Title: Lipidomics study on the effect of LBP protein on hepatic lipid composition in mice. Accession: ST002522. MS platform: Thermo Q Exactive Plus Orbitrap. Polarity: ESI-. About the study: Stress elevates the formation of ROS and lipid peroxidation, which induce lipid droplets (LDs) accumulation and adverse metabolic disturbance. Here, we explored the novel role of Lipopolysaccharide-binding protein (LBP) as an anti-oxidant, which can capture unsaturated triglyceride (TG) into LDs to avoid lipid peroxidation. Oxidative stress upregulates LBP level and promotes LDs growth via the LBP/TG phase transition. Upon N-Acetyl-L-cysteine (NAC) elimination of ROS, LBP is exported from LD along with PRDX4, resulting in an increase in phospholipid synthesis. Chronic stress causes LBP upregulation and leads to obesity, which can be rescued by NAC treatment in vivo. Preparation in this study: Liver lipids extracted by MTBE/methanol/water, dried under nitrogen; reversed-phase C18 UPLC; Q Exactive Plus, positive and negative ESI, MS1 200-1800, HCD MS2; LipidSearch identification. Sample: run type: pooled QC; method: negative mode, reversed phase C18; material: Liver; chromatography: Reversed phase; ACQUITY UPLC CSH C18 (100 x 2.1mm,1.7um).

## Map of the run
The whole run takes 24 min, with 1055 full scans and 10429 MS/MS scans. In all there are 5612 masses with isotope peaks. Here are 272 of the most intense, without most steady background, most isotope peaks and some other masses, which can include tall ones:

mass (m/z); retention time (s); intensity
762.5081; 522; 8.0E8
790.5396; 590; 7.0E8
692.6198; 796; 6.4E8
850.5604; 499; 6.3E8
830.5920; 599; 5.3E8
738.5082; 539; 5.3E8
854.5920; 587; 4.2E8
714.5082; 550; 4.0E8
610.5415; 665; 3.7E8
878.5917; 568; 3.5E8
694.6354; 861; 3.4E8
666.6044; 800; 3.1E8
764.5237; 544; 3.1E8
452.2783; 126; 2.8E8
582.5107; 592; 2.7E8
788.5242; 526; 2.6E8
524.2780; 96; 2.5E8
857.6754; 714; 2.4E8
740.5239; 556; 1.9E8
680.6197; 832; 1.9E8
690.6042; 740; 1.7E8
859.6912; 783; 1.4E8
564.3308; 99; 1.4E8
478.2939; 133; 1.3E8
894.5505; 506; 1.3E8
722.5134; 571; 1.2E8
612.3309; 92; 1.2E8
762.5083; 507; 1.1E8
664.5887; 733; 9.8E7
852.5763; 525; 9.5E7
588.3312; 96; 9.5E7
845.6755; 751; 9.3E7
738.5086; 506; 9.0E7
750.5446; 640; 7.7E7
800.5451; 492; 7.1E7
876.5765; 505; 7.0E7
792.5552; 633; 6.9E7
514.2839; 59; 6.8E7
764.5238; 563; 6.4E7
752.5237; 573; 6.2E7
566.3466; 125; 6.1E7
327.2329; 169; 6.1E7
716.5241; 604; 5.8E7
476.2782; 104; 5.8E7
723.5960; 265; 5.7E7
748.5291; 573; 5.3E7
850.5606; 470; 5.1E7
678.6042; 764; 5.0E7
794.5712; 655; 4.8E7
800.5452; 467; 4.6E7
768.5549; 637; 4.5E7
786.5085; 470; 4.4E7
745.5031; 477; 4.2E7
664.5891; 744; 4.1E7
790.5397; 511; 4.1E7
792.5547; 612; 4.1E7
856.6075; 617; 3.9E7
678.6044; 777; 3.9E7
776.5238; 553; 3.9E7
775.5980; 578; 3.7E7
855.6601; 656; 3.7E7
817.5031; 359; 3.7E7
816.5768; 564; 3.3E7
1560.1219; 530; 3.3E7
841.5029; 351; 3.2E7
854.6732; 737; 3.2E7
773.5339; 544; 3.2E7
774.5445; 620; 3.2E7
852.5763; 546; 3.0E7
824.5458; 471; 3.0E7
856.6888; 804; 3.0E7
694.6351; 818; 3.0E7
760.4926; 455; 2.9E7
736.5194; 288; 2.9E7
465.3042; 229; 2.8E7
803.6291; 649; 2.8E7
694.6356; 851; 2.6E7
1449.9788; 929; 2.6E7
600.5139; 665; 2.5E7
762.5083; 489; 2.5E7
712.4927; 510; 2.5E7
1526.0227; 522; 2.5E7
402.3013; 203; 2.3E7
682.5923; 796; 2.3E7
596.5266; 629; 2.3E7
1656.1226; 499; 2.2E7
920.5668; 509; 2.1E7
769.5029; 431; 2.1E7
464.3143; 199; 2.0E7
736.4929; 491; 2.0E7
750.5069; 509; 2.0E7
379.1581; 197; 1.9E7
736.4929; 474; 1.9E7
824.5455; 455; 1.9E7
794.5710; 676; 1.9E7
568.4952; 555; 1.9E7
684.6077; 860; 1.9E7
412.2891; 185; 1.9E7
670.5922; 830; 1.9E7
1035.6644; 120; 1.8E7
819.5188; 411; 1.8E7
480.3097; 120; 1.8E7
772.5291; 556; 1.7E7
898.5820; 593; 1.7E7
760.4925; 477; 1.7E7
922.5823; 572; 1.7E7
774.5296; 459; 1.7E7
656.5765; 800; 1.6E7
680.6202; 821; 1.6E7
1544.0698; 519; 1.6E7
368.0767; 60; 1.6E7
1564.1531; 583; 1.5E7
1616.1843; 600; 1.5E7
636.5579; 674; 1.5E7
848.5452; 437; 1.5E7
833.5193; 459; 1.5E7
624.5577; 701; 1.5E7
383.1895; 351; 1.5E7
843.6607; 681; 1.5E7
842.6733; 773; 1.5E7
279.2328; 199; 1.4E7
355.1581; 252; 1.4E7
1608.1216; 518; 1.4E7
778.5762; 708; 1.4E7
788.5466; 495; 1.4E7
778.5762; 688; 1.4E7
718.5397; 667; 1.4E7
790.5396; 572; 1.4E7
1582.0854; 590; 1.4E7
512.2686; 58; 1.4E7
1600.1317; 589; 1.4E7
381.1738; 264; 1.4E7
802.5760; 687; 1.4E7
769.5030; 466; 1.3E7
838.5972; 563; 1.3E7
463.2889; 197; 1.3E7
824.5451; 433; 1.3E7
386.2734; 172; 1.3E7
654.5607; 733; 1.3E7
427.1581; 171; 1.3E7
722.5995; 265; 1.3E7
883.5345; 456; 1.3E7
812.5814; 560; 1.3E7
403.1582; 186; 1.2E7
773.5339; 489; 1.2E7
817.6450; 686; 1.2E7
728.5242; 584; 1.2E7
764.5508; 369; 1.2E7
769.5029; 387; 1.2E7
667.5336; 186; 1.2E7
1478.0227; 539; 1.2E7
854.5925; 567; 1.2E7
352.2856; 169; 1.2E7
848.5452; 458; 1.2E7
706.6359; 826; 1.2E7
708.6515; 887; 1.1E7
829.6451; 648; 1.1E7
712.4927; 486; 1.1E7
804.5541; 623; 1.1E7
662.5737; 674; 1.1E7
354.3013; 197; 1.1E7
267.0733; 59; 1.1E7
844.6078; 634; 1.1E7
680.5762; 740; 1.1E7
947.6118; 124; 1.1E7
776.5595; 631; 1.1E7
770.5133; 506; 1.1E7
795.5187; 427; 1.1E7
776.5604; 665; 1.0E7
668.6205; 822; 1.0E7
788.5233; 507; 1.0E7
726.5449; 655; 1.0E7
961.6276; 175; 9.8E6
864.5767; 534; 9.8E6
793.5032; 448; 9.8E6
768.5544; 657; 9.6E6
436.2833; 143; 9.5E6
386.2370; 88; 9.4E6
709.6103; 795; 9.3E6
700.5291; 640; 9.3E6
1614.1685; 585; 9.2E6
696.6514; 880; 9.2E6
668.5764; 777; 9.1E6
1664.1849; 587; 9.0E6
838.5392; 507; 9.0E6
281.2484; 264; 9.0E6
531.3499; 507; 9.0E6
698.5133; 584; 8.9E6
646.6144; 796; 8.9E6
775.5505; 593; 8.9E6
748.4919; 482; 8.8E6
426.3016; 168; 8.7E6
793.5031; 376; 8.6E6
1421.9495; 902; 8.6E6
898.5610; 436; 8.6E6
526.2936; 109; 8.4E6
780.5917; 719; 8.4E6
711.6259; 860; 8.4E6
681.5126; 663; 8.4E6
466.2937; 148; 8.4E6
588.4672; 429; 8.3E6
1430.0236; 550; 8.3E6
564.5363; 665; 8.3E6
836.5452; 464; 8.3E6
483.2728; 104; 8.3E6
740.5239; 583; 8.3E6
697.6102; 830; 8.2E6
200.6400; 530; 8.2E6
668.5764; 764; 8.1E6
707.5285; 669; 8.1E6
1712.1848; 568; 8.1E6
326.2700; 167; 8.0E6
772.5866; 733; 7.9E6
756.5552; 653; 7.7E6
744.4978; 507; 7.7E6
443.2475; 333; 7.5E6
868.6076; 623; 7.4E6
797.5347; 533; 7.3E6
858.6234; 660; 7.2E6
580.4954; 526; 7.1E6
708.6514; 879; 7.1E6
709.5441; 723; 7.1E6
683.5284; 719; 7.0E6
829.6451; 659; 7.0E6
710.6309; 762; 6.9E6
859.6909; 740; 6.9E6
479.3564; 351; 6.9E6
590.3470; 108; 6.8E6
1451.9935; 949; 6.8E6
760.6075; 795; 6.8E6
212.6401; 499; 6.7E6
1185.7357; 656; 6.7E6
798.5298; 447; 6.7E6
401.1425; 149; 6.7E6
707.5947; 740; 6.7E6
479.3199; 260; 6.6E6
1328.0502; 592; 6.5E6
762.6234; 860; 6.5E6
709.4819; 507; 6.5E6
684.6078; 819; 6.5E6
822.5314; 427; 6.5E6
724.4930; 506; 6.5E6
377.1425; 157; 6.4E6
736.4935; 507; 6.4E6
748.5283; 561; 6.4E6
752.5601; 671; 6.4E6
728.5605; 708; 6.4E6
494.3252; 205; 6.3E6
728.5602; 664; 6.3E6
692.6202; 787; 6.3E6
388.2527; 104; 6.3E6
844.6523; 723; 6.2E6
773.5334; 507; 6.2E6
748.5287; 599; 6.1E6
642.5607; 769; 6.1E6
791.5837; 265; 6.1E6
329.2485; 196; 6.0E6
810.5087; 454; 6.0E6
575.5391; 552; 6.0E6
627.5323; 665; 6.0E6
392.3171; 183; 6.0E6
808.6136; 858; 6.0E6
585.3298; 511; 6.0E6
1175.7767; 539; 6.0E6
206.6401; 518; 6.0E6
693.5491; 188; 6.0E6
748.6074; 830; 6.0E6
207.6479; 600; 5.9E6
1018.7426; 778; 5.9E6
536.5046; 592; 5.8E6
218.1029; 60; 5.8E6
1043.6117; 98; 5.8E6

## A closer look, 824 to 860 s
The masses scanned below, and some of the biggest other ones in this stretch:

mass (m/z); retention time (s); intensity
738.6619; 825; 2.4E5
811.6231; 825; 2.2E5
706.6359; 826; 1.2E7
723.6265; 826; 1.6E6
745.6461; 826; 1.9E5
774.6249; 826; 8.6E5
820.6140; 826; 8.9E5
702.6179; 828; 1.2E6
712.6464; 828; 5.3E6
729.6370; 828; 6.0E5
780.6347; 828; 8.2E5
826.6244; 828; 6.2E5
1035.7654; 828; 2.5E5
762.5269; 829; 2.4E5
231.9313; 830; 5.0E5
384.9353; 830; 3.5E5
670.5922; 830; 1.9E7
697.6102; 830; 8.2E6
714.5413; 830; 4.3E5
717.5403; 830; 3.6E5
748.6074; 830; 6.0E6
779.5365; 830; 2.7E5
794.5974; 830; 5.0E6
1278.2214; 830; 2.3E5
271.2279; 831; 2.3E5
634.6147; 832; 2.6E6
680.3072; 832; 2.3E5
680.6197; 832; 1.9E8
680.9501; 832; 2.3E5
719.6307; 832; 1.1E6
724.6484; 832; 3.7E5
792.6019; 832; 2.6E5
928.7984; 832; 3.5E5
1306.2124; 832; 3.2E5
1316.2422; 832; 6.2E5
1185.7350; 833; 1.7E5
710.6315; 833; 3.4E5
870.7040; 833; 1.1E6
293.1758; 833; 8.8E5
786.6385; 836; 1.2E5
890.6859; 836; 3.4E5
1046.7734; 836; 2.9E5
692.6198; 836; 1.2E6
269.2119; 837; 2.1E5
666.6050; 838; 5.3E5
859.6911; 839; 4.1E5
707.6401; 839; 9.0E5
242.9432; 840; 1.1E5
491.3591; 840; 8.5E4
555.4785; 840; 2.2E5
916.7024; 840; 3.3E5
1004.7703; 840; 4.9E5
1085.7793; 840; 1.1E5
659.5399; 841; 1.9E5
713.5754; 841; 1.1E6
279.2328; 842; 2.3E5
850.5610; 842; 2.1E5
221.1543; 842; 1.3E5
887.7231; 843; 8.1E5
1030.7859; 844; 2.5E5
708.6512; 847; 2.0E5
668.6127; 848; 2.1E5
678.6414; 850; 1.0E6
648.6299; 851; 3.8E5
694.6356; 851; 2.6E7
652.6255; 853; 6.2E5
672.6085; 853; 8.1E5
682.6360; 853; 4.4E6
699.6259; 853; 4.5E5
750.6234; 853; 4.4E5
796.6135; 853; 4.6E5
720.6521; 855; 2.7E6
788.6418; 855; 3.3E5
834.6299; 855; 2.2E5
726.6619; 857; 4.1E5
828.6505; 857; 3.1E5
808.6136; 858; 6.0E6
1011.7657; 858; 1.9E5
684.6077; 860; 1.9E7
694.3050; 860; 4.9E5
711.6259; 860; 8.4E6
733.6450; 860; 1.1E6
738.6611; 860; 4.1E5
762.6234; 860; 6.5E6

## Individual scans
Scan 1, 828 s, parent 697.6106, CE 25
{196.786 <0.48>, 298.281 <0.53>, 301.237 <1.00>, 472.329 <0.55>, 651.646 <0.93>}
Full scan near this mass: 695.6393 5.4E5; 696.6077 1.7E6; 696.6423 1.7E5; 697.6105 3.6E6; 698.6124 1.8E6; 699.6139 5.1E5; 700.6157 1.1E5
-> Likely inorganic or metal-containing ion. This scan alone may not settle the call. (p = 0.78)

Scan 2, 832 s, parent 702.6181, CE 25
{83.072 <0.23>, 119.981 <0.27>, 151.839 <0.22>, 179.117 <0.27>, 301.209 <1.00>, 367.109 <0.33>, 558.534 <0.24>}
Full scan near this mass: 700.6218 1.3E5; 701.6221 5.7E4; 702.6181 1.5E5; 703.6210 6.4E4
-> Tentative formulas, best first: C41H85NO5P- 0.27. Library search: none.

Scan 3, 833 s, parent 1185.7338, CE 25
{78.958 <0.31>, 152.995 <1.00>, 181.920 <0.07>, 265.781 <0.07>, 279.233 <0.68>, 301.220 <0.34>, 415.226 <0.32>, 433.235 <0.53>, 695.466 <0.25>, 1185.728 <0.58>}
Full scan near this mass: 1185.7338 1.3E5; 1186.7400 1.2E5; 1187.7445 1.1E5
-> Ion C63H111O16P2-, likely [M-H]- of C63H112O16P2; structure open. (p = 0.73). Class: Glycerophospholipids.
Assigned peaks: 1185.728 = precursor | 695.466 = C39H68O8P- | 433.235 = C21H38O7P- | 415.226 = C21H36O6P- | 279.233 = C18H31O2- | 152.995 = C3H6O5P-
Structure candidates for C63H112O16P2 [M-H]-, most likely first: CCCCCC=CCC=CCCCCCCCC(=O)OCC(O)COP(=O)(O)OCC(O)COP(=O)(O)OCC(COC(=O)CCCCCCCC=CCC=CCCCCC)OC(=O)CCCCCCCC=CCC=CCCCCC, p=0.43 | 1,2,2'-trilinoleoyl-,1'-monolysocardiolipin, CCCCCC=CCC=CCCCCCCCC(=O)OCC(COP(=O)(O)OCC(O)COP(=O)(O)OCC(CO)OC(=O)CCCCCCCC=CCC=CCCCCC)OC(=O)CCCCCCCC=CCC=CCCCCC, p=0.15 | not listed, p=0.42

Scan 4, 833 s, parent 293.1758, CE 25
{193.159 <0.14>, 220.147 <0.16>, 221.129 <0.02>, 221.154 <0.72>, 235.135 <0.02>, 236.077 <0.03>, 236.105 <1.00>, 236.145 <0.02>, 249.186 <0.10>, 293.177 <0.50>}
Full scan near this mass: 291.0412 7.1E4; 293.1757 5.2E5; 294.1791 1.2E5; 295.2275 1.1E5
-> Ion formula C17H25O4-; adduct and structure open. (p = 1.00).
Assigned peaks: 293.177 = precursor | 249.186 = C16H25O2- (CO2 lost) | 236.105 = C13H16O4-• | 221.154 = C14H21O2- (C3H4O2 lost) | 220.147 = C14H20O2-• | 193.159 = C13H21O-

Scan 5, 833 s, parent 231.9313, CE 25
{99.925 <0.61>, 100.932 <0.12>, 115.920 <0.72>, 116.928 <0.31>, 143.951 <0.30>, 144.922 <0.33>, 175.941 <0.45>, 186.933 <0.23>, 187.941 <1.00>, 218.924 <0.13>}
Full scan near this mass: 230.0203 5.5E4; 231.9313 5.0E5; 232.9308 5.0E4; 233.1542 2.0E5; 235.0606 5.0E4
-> Likely inorganic or metal-containing ion. (p = 0.80)

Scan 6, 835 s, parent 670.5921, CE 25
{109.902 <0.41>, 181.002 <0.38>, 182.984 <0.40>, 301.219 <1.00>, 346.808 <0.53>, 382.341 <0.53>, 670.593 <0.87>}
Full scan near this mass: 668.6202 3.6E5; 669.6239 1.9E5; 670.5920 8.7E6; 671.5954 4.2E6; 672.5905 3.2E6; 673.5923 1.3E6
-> Ion formula C41H81ClNO3-; adduct and structure open. This ion alone may not settle the call.

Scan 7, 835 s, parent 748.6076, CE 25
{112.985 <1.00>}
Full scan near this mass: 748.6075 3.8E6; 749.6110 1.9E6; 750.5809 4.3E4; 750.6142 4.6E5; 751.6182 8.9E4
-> Appears at about the same time as scan 6, and the two masses fit one molecule, C41H81NO3, as [M+Cl]- there and [M+CF3COO]- here. Likely the lipid Cer 41:1;O2 (C41H81NO3, [M+CF3COO]-). This ion alone may not settle the call. (p = 0.87).
Assigned peaks: 112.985 = C2F3O2-

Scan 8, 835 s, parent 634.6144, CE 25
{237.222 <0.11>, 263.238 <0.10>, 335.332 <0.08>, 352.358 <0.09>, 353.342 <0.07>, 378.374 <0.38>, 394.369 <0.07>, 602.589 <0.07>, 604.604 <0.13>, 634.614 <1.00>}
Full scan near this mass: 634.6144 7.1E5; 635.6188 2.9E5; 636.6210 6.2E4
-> Comes out with scan 7, and together they fit one molecule, C41H81NO3, as [M+CF3COO]- there and [M-H]- here. The ion is then C41H80NO3-.
Assigned peaks: 634.614 = precursor | 604.604 = C40H78NO2- (CH2O lost) | 602.589 = C40H76NO2- (CH4O lost) | 394.369 = C25H48NO2- | 378.374 = C25H48NO- | 353.342 = C23H45O2- | 352.358 = C23H46NO- | 335.332 = C23H43O- | 263.238 = C18H31O- | 237.222 = C16H29O-

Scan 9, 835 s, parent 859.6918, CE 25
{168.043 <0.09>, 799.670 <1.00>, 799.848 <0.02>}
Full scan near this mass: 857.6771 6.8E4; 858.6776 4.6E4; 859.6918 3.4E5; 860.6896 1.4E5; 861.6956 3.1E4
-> [M+HCOO]- of SM 42:1;O2, C47H95N2O6P (rule-based lipid annotation).
Assigned peaks: 799.670 = C46H92N2O6P- (C2H4O2 lost) | 168.043 = C4H11NO4P-

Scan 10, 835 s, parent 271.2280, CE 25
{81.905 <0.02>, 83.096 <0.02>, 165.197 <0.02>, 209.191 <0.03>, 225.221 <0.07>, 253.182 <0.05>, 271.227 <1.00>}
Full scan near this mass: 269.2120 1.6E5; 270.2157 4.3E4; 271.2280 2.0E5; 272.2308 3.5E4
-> Best ion formula, uncertain: C16H31O3-.

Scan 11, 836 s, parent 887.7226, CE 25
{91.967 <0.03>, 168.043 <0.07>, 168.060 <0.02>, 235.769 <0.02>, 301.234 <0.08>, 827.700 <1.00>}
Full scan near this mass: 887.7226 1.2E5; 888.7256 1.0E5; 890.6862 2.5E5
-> [M+HCOO]- of SM 44:1;O2, C49H99N2O6P (rule-based lipid annotation). Sum composition; the individual chains are not resolved.
Assigned peaks: 827.700 = C48H96N2O6P- (C2H4O2 lost) | 168.043 = C4H11NO4P-

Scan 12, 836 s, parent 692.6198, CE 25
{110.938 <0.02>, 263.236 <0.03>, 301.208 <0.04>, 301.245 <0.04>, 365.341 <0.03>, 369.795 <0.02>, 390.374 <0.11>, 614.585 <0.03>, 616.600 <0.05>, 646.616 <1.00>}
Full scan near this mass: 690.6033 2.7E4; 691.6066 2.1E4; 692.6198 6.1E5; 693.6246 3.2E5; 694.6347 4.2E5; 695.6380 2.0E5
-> Ion formula C43H82NO5-; adduct and structure open. (p = 1.00).
Assigned peaks: 646.616 = C42H80NO3- (CH2O2 lost) | 390.374 = C26H48NO-

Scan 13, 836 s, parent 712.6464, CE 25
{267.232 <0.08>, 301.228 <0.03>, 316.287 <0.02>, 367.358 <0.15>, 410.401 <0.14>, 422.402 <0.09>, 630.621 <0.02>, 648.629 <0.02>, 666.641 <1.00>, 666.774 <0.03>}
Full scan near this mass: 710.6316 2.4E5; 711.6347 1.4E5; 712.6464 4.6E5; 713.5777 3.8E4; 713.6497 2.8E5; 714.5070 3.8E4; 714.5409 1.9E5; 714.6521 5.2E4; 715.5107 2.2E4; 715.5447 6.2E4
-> Ion formula C43H86NO6-; adduct and structure open. (p = 1.00).
Assigned peaks: 666.641 = C42H84NO4- (CH2O2 lost) | 410.401 = C26H52NO2- | 367.358 = C24H47O2- | 267.232 = C17H31O2-

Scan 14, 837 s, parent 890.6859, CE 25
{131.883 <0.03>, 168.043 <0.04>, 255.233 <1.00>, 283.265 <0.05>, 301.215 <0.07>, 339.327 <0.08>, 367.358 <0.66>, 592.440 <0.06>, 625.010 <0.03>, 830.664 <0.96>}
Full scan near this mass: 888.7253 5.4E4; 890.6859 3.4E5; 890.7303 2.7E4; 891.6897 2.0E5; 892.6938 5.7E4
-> PC 16:0_24:0, C48H96NO8P, [M+HCOO]-; phosphatidylcholine by its class-specific fragments.
Assigned peaks: 830.664 = C47H93NO8P- (C2H4O2 lost) | 367.358 = C24H47O2- | 339.327 = C22H43O2- | 283.265 = C18H35O2- | 255.233 = C16H31O2- | 168.043 = C4H11NO4P-

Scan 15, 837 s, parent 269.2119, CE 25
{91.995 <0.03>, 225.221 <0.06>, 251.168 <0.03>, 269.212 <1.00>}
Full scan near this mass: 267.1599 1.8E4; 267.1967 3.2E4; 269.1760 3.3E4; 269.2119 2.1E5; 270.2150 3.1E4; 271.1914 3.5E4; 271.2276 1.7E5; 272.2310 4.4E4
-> Ion formula C16H29O3-; adduct and structure open. This scan alone may not settle the call. (p = 0.94).
Assigned peaks: 269.212 = precursor | 225.221 = C15H29O- (CO2 lost)

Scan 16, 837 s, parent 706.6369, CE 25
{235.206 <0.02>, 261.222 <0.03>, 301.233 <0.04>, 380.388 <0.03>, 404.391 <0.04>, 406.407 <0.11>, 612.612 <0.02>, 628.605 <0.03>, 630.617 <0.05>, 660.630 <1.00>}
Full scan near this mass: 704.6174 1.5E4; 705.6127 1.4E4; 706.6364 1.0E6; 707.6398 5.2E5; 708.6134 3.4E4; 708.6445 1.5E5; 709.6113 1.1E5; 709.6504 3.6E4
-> Ion formula C44H84NO5-; adduct and structure open. (p = 1.00).
Assigned peaks: 660.630 = C43H82NO3- (CH2O2 lost) | 630.617 = C42H80NO2- (C2H4O3 lost)

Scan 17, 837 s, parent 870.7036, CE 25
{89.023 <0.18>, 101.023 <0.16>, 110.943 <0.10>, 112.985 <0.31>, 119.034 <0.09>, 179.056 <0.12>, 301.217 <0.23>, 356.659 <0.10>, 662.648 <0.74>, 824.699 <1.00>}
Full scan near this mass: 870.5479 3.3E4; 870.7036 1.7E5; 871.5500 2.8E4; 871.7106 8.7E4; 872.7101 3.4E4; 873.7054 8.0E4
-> Ion formula C50H96NO10-; adduct and structure open.

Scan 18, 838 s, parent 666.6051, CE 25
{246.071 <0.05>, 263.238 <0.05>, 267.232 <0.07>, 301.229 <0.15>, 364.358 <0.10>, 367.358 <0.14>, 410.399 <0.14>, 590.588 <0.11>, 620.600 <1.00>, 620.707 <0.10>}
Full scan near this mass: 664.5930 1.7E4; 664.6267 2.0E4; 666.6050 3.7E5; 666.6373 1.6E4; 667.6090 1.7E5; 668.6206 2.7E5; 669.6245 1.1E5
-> Ion formula C41H80NO5-; adduct and structure open. (p = 0.97).
Assigned peaks: 620.600 = C40H78NO3- (CH2O2 lost) | 590.588 = C39H76NO2- (C2H4O3 lost) | 367.358 = C24H47O2- | 364.358 = C24H46NO- | 267.232 = C17H31O2- | 263.238 = C18H31O-

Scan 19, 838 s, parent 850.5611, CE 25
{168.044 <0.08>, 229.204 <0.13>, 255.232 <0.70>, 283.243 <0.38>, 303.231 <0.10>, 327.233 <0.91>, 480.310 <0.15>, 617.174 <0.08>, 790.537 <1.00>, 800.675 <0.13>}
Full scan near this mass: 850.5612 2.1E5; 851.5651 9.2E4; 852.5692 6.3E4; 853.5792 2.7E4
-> Lipid: PC 16:0_22:6 (C46H80NO8P, [M+HCOO]-).
Assigned peaks: 790.537 = C45H77NO8P- (C2H4O2 lost) | 480.310 = C23H47NO7P- | 327.233 = C22H31O2- | 283.243 = C21H31- | 255.232 = C16H31O2-

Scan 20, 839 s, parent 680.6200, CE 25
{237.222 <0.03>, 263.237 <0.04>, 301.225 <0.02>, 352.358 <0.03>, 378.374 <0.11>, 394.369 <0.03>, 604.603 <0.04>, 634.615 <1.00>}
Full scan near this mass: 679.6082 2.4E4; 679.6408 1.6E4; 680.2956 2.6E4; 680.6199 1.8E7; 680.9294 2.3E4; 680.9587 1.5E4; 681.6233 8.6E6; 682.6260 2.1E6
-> Elutes with scan 7, and the two masses fit one molecule, C41H81NO3, as [M+CF3COO]- there and [M+HCOO]- here. That would make the ion C42H82NO5-.
Assigned peaks: 634.615 = C41H80NO3- (CH2O2 lost) | 604.603 = C40H78NO2- (C2H4O3 lost) | 378.374 = C25H48NO-

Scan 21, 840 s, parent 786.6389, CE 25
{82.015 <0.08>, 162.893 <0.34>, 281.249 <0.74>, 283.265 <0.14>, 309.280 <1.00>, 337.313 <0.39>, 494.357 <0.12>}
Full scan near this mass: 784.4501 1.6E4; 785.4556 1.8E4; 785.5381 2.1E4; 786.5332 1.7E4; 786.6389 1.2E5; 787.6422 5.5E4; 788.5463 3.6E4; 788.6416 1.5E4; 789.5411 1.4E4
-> A weak lead: PE O-40:1, C45H90NO7P, [M-H]-. (p = 0.55).
Assigned peaks: 309.280 = C20H37O2- | 281.249 = C18H33O2-

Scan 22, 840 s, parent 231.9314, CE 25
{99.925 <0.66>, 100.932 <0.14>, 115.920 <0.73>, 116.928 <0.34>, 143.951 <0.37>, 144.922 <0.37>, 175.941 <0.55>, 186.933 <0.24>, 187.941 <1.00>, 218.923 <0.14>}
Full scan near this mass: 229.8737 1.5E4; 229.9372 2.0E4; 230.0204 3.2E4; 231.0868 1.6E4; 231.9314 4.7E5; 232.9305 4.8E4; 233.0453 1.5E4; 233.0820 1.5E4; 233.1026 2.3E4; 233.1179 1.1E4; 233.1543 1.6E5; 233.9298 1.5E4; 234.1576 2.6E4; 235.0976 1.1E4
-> Likely inorganic or metal-containing ion. (p = 0.80)

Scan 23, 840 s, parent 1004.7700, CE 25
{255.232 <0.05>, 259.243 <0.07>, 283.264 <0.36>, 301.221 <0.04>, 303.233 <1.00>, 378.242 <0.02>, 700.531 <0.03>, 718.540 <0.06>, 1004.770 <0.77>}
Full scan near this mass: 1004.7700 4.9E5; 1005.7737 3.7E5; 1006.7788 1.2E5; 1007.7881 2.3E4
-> Ion C59H107NO9P-, likely [M-H]- of C59H108NO9P; structure open. (p = 0.98). Class: Glycerophospholipids.
Assigned peaks: 1004.770 = precursor | 718.540 = C39H77NO8P- | 303.233 = C20H31O2- | 283.264 = C18H35O2- | 259.243 = C19H31- | 255.232 = C16H31O2-

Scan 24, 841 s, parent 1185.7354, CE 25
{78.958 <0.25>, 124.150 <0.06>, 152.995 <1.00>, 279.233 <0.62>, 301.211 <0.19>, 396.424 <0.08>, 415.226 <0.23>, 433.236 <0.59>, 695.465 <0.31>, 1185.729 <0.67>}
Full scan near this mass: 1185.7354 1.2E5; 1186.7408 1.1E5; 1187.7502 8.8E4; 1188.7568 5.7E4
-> Ion C63H111O16P2-, likely [M-H]- of C63H112O16P2; structure open. (p = 0.74).
Assigned peaks: 1185.729 = precursor | 695.465 = C39H68O8P- | 433.236 = C21H38O7P- | 415.226 = C21H36O6P- | 279.233 = C18H31O2- | 152.995 = C3H6O5P-
Structure candidates for C63H112O16P2 [M-H]-, most likely first: CCCCCC=CCC=CCCCCCCCC(=O)OCC(O)COP(=O)(O)OCC(O)COP(=O)(O)OCC(COC(=O)CCCCCCCC=CCC=CCCCCC)OC(=O)CCCCCCCC=CCC=CCCCCC, p=0.43 | 1,2,2'-trilinoleoyl-,1'-monolysocardiolipin, CCCCCC=CCC=CCCCCCCCC(=O)OCC(COP(=O)(O)OCC(O)COP(=O)(O)OCC(CO)OC(=O)CCCCCCCC=CCC=CCCCCC)OC(=O)CCCCCCCC=CCC=CCCCCC, p=0.15 | not listed, p=0.42

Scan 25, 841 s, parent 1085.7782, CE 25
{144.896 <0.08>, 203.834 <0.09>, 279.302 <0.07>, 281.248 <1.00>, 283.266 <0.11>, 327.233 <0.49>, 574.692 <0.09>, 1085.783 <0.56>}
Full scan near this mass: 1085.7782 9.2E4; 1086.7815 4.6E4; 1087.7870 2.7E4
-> Ion C64H110O11P-, likely [M-H]- of C64H111O11P; structure open. (p = 0.91).
Assigned peaks: 1085.783 = precursor | 327.233 = C22H31O2- | 281.248 = C18H33O2-

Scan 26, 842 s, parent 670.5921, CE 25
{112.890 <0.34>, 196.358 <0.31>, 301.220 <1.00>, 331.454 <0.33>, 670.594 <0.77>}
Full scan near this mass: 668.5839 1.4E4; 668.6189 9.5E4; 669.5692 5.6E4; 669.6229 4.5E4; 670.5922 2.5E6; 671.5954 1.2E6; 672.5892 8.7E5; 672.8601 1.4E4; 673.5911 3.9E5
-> Elutes with scan 7, and the two masses fit one molecule, C41H81NO3, as [M+CF3COO]- there and [M+Cl]- here. That would make the ion C41H81ClNO3-.

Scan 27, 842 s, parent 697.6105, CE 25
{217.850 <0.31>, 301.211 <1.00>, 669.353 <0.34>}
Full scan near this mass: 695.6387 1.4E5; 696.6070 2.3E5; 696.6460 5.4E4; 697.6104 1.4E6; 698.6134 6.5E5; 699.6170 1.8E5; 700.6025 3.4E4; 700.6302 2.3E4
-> Appears at about the same time as scan 7, and together they fit one molecule, C41H81NO3, as [M+CF3COO]- there and [M+NO3]- here. From this scan alone: Likely inorganic or metal-containing ion. This scan alone may not settle the call. (p = 0.78)

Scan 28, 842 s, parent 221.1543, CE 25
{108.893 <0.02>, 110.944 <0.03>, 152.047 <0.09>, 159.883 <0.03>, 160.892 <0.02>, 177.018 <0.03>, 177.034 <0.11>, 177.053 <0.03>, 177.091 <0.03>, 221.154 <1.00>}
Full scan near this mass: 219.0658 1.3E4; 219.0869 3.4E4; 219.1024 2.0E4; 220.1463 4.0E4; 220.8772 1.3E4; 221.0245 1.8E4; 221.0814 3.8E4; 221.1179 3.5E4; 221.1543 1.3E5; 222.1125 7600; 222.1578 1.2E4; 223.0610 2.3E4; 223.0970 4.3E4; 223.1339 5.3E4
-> Ion formula C14H21O2-; adduct and structure open. Possibly formed in the source.

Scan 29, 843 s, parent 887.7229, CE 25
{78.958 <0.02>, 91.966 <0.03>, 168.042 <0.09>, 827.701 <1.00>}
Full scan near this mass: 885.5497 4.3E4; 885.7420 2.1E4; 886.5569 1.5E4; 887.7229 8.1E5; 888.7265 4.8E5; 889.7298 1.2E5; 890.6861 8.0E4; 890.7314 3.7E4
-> SM 44:1;O2, C49H99N2O6P, [M+HCOO]-; sphingomyelin by its class-specific fragments.
Assigned peaks: 827.701 = C48H96N2O6P- (C2H4O2 lost) | 168.042 = C4H11NO4P-

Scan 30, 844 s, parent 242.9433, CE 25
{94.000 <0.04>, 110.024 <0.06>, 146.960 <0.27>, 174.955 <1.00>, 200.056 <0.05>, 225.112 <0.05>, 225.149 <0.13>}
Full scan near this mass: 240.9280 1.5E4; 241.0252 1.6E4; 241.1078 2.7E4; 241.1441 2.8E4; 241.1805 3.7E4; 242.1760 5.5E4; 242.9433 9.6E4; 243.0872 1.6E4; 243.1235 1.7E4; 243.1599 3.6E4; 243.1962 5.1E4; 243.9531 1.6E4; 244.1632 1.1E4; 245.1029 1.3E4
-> Likely inorganic or metal-containing ion. This scan alone may not settle the call. (p = 0.78) The spectrum may be mixed.

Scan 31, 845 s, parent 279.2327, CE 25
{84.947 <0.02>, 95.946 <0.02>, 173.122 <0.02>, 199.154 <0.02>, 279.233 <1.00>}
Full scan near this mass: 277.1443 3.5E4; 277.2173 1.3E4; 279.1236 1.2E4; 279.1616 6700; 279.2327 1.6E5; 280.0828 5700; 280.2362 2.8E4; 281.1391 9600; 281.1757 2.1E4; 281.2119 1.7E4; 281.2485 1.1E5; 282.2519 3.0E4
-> Best ion formula, uncertain: C18H31O2-. Possibly formed in the source.

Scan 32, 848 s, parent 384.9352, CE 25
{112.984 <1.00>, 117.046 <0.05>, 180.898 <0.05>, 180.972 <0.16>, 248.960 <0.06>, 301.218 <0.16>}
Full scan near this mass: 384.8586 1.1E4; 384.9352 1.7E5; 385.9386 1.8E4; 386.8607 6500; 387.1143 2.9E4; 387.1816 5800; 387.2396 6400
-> Reads as salt cluster ion (C6O6F9Na2-). (p = 0.96)

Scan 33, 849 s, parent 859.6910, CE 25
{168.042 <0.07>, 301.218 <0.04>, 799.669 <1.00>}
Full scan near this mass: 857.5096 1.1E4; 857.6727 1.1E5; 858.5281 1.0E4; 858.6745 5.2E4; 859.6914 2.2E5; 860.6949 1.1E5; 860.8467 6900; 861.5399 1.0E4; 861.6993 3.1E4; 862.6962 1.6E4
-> Likely the lipid PE-Cer 44:1;O2 (C46H93N2O6P, [M+CH3COO]-). (p = 0.72).
Assigned peaks: 799.669 = C46H92N2O6P- (C2H4O2 lost) | 301.218 = C20H29O2- | 168.042 = C4H11NO4P-

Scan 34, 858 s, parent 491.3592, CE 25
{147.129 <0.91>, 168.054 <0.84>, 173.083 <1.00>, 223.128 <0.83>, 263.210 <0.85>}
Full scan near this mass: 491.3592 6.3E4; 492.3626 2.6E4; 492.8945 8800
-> Best ion formula, uncertain: C26H51O8-. Some main peaks are unassigned, so the spectrum may be mixed.

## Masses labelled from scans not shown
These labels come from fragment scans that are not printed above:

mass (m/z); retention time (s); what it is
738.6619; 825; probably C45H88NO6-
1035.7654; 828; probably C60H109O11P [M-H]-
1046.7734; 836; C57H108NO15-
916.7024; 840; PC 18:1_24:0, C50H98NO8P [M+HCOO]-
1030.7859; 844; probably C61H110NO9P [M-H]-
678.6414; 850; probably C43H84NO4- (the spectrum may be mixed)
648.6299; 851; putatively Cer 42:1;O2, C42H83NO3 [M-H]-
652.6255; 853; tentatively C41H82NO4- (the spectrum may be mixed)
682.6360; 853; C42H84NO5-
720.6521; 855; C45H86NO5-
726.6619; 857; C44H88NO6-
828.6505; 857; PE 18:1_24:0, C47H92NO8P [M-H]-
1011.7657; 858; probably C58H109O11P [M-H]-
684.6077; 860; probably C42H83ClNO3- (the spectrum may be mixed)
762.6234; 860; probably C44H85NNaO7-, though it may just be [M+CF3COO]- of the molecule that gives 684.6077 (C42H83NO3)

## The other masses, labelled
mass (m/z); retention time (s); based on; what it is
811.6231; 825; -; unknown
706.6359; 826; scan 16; C44H84NO5-, which with 723.6265 and 774.6249 fits [M+HCOO]- of C43H83NO3
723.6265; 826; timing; probably [M+NO3]- of the molecule that gives 706.6359 (C43H83NO3)
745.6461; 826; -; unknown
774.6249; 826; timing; probably [M+HCOO+HCOONa]- of the molecule that gives 706.6359 (C43H83NO3)
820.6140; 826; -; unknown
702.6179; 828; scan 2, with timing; probably [M+Cl]- of the molecule that gives 712.6464 (C42H85NO4)
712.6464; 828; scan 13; C43H86NO6-, which with 702.6179, 729.6370 and 780.6347 fits [M+HCOO]- of C42H85NO4
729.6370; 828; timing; probably [M+NO3]- of the molecule that gives 712.6464 (C42H85NO4)
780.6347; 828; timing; probably [M+HCOO+HCOONa]- of the molecule that gives 712.6464 (C42H85NO4)
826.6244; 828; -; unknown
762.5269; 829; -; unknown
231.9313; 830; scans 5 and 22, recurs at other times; probably an inorganic or metal-containing ion (perhaps background, or a peak's tail)
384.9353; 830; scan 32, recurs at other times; probably a salt cluster ion (perhaps background, or a peak's tail)
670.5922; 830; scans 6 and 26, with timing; probably [M+Cl]- of the molecule that gives 748.6074 (likely Cer 41:1;O2)
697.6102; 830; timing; probably [M+NO3]- of the molecule that gives 748.6074 (likely Cer 41:1;O2)
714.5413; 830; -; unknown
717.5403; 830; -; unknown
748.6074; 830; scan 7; likely Cer 41:1;O2, C41H81NO3 [M+CF3COO]-
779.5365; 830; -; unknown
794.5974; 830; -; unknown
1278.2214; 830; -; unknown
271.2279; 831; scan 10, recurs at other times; tentatively C16H31O3- (perhaps background, or a peak's tail)
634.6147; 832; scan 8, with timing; probably [M-H]- of the molecule that gives 748.6074 (likely Cer 41:1;O2)
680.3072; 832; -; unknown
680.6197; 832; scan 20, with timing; probably [M+HCOO]- of the molecule that gives 748.6074 (likely Cer 41:1;O2)
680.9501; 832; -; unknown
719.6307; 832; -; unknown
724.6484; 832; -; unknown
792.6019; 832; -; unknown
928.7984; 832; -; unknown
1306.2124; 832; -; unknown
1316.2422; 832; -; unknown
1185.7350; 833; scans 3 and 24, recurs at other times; probably C63H112O16P2 [M-H]- (perhaps background, or a peak's tail)
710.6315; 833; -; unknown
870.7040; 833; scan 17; probably C50H96NO10-
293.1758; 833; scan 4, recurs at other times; C17H25O4- (perhaps background, or a peak's tail)
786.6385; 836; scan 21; tentatively PE O-40:1, C45H90NO7P [M-H]-
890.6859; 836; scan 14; PC 16:0_24:0, C48H96NO8P [M+HCOO]-
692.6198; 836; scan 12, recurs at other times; C43H82NO5- (perhaps background, or a peak's tail)
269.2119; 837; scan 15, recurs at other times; probably C16H29O3- (perhaps background, or a peak's tail)
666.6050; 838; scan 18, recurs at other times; C41H80NO5- (perhaps background, or a peak's tail)
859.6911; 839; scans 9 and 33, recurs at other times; SM 42:1;O2, C47H95N2O6P [M+HCOO]- (perhaps background, or a peak's tail)
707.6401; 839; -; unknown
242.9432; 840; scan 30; probably an inorganic or metal-containing ion
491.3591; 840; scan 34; tentatively C26H51O8- (the spectrum may be mixed)
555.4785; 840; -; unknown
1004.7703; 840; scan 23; probably C59H108NO9P [M-H]-
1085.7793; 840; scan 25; probably C64H111O11P [M-H]-
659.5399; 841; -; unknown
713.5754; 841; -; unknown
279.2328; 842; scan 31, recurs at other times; tentatively C18H31O2- (perhaps background, or a peak's tail)
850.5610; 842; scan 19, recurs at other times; PC 16:0_22:6, C46H80NO8P [M+HCOO]- (perhaps background, or a peak's tail)
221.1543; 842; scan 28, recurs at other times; probably C14H21O2- (perhaps background, or a peak's tail)
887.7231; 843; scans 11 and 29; SM 44:1;O2, C49H99N2O6P [M+HCOO]-
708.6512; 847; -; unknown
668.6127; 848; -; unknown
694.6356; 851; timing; probably [M+HCOO]- of the molecule that gives 648.6299 (putatively Cer 42:1;O2)
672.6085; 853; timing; probably [M+Cl]- of the molecule that gives 682.6360 (C41H83NO3)
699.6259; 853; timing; probably [M+NO3]- of the molecule that gives 682.6360 (C41H83NO3)
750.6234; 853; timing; probably [M+HCOO+HCOONa]- of the molecule that gives 682.6360 (C41H83NO3)
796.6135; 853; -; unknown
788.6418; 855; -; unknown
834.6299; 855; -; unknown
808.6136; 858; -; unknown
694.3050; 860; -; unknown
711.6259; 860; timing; probably [M+NO3]- of the molecule that gives 684.6077 (C42H83NO3)
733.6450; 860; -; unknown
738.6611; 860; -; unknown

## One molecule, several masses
- At 826 s, 3 masses probably come from one molecule, C43H83NO3: 706.6359 [M+HCOO]-, 723.6265 [M+NO3]- and 774.6249 [M+HCOO+HCOONa]-.
- At 828 s, 4 masses probably come from one molecule, C42H85NO4: 712.6464 [M+HCOO]-, 702.6179 [M+Cl]-, 729.6370 [M+NO3]- and 780.6347 [M+HCOO+HCOONa]-.
- At 830 s, 5 masses probably come from one molecule, likely Cer 41:1;O2 (C41H81NO3): 748.6074 [M+CF3COO]-, 634.6147 [M-H]-, 680.6197 [M+HCOO]-, 670.5922 [M+Cl]- and 697.6102 [M+NO3]-.
- At 851 s, 2 masses probably come from one molecule, putatively Cer 42:1;O2 (C42H83NO3): 648.6299 [M-H]- and 694.6356 [M+HCOO]-.
- At 853 s, 4 masses probably come from one molecule, C41H83NO3: 682.6360 [M+HCOO]-, 672.6085 [M+Cl]-, 699.6259 [M+NO3]- and 750.6234 [M+HCOO+HCOONa]-.
- At 860 s, 2 masses probably come from one molecule, C42H83NO3: 684.6077 [M+Cl]- and 711.6259 [M+NO3]-.